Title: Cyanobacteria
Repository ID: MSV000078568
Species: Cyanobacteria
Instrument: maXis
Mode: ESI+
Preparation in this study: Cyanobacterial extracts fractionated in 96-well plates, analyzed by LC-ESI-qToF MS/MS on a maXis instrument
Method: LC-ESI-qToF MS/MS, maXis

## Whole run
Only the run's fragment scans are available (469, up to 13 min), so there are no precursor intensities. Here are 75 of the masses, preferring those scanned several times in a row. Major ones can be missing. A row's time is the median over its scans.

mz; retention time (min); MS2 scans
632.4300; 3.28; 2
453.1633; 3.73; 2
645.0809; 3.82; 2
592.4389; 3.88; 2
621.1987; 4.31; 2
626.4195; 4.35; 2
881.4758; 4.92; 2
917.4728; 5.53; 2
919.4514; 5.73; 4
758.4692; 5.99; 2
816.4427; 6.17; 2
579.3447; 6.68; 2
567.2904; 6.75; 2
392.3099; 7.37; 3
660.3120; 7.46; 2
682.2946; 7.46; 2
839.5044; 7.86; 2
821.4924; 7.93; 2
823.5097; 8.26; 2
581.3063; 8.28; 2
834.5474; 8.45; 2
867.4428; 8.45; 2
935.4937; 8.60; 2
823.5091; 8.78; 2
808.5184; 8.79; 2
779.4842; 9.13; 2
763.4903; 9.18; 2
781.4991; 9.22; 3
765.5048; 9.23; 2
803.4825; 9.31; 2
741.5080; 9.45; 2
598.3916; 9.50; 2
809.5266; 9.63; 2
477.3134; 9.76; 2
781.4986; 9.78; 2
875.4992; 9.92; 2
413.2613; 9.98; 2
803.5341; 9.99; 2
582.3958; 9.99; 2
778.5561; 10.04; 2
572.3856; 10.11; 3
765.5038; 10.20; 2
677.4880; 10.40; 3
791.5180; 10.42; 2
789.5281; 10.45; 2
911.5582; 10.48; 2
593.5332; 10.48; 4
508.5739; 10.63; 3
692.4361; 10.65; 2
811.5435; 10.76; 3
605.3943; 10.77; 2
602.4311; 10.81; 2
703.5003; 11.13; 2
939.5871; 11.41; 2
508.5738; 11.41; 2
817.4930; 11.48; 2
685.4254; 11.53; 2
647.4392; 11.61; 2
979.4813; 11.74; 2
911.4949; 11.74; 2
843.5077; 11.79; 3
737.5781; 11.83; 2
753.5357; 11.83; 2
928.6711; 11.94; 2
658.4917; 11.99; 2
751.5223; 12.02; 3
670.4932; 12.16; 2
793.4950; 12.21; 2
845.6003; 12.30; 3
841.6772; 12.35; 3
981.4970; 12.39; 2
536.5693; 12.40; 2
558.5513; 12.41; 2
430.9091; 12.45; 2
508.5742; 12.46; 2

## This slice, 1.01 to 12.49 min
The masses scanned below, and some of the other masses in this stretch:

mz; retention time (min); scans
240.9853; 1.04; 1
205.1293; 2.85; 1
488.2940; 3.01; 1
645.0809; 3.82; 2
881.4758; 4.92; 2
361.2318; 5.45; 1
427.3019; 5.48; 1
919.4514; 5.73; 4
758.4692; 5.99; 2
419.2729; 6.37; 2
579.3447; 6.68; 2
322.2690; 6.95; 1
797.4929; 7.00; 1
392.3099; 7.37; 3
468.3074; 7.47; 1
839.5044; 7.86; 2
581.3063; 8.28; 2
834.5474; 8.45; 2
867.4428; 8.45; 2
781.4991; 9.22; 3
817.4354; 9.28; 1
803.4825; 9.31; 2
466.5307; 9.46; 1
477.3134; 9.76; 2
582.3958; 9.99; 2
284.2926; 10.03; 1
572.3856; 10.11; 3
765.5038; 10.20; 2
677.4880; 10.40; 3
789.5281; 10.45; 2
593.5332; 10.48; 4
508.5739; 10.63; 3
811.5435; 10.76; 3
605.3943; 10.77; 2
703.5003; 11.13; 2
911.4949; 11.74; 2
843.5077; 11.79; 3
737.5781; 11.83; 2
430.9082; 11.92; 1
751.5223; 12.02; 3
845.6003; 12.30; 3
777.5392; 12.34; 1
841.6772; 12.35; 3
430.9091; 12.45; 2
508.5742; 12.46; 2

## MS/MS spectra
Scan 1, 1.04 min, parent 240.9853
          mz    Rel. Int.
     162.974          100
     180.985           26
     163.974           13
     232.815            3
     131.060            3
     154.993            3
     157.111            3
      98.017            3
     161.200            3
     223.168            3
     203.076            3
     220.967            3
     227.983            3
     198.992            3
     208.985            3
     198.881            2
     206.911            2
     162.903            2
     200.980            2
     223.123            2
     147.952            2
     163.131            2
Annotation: Reads as inorganic or metal-containing ion. This scan alone may not settle the call. (p = 0.69)

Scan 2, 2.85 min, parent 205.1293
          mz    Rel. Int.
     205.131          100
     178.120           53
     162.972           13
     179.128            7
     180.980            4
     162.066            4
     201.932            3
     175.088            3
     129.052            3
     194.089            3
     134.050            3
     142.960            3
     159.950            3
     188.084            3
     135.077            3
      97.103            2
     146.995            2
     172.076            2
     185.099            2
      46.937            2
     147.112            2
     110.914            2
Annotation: Best ion formula, uncertain: C10H18N2NaO+. This scan alone may not settle the call. (p = 0.89).
Fragment ions:
- 97.103 C7H13+
- 135.077 C7H12NaO+ loss of C3H6N2
- 178.120 C9H17NNaO+ loss of HCN
- 205.131 precursor

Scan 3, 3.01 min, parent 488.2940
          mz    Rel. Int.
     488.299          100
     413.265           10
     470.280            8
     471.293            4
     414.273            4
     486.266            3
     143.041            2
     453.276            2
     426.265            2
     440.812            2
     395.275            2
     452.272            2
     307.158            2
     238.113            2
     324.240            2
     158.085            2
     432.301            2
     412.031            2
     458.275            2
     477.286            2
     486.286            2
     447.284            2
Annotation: Best ion formula, uncertain: C26H43NNaO6+. This scan alone may not settle the call.

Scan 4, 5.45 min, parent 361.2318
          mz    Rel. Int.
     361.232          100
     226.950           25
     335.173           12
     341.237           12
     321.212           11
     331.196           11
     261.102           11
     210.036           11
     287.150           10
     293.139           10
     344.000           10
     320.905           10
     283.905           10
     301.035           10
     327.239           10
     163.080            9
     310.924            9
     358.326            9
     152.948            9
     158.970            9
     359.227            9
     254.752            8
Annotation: Best ion formula, uncertain: C20H34NaO4+. Another ion of the same compound would help confirm this. Some main peaks are unassigned, so the spectrum may be mixed.

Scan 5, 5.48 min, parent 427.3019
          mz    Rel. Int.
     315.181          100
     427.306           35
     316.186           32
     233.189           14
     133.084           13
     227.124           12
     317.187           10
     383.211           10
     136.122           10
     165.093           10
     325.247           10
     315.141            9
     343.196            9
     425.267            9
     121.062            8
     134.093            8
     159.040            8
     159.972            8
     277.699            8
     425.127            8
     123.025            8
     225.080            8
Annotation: Best ion formula, uncertain: C24H43O6+. This scan alone may not settle the call. (p = 0.60).
Chance of each structure for C24H42O6 [M+H]+:
- CC(C)(C)CC(C)(C)c1ccc(OCCOCCOCCOCCOCCO)cc1, p=38%
- not listed, p=62%
Fragment ions:
- 233.189 C16H25O+
- 315.181 C16H27O6+
- 427.306 precursor

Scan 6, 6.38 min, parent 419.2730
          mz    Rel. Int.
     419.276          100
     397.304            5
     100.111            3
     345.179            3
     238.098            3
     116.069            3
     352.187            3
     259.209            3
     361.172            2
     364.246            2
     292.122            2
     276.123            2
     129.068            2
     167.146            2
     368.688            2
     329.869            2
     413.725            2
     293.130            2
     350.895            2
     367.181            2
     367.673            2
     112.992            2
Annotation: Best ion formula, uncertain: C23H40NaO5+. Another ion of the same compound would help confirm this.

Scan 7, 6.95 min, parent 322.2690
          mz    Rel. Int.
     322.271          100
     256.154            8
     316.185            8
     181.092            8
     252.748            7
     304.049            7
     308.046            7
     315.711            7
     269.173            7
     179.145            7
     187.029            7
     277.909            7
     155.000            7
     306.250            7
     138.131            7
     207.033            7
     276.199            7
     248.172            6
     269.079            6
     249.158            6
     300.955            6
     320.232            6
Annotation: Best ion formula, uncertain: C18H37NNaO2+. Another ion of the same compound would help confirm this.

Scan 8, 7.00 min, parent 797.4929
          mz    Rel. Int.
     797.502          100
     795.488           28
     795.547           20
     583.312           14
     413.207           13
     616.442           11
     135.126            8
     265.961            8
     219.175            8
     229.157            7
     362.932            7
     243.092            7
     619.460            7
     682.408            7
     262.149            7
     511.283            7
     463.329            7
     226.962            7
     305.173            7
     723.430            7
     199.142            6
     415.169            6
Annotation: Best ion formula, uncertain: C43H66N5O9+. What was isolated is the M+1 isotope of that ion. (p = 0.61)

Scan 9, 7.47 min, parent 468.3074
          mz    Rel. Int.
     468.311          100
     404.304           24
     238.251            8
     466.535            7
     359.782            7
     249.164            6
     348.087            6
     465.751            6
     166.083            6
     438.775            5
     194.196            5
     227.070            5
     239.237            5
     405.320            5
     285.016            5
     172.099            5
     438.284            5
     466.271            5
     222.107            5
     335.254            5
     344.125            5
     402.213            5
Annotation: The ion is C27H43NNaO4+. Another ion of the same compound would help confirm this.

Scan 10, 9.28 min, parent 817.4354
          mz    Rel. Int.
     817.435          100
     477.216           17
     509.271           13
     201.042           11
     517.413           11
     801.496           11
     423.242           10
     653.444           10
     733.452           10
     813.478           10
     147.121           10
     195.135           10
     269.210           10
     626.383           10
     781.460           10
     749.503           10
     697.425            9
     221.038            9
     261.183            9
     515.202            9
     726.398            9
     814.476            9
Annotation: Best ion formula, uncertain: C42H66NaO14+. (p = 0.84).
Fragment ions:
- 195.135 C10H20NaO2+
- 423.242 C23H35O7+
- 517.413 C29H57O7+
- 817.435 precursor

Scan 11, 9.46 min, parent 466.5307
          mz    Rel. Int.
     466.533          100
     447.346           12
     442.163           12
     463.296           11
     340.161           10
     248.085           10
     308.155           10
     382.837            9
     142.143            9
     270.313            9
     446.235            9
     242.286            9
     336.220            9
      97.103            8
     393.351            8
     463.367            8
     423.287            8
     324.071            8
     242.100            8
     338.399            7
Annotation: Best ion formula, uncertain: C32H68N+. This scan alone may not settle the call.

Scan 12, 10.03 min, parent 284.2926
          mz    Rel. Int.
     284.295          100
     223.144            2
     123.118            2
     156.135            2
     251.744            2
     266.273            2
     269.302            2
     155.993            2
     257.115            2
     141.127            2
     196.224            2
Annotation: Best ion formula, uncertain: C18H38NO+. This scan alone may not settle the call.

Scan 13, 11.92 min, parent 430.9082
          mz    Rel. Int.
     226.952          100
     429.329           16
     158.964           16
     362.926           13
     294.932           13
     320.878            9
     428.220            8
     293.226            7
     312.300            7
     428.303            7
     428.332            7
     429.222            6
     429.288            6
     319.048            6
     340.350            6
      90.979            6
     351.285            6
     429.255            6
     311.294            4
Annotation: Reads as inorganic or metal-containing ion. (p = 0.80)

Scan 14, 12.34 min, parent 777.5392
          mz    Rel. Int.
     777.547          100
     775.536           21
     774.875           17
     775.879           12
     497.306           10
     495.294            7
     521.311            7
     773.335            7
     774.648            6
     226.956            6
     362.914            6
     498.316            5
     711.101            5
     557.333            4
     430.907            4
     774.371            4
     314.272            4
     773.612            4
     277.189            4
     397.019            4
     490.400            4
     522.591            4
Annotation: Best ion formula, uncertain: C43H79NaO8P+. Another ion of the same compound would help confirm this.

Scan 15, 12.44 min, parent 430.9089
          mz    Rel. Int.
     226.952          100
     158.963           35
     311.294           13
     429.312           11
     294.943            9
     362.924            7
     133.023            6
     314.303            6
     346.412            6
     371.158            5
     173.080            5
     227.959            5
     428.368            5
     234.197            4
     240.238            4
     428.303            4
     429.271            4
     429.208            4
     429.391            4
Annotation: Reads as inorganic or metal-containing ion. (p = 0.80)

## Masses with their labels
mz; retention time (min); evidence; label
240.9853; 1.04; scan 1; probably an inorganic or metal-containing ion
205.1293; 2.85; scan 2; tentatively C10H18N2NaO+
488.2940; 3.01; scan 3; tentatively C26H43NNaO6+
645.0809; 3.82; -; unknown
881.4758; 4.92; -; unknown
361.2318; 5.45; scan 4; tentatively C20H34NaO4+ (the spectrum may be mixed)
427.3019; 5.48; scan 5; tentatively C24H43O6+
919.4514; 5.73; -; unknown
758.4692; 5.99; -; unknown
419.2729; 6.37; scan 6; tentatively C23H40NaO5+
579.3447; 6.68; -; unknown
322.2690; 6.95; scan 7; tentatively C18H37NNaO2+
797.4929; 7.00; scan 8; perhaps an isotope peak of C43H66N5O9+
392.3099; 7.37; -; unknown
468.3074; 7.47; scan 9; probably C27H43NNaO4+
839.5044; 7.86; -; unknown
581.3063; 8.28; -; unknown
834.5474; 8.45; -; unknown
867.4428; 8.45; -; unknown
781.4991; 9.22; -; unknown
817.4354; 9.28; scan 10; tentatively C42H66NaO14+
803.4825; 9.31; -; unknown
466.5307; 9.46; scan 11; tentatively C32H68N+
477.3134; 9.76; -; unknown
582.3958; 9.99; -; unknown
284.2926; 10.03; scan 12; tentatively C18H38NO+
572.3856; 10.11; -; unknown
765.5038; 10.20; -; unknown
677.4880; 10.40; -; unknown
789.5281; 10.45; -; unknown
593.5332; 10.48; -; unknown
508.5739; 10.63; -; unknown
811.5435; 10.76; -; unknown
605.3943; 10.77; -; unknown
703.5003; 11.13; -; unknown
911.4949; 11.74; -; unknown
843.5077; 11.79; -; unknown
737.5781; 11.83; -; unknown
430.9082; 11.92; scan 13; probably an inorganic or metal-containing ion
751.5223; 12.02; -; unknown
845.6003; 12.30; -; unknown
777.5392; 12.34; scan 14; tentatively C43H79NaO8P+
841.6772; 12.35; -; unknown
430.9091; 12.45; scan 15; probably an inorganic or metal-containing ion
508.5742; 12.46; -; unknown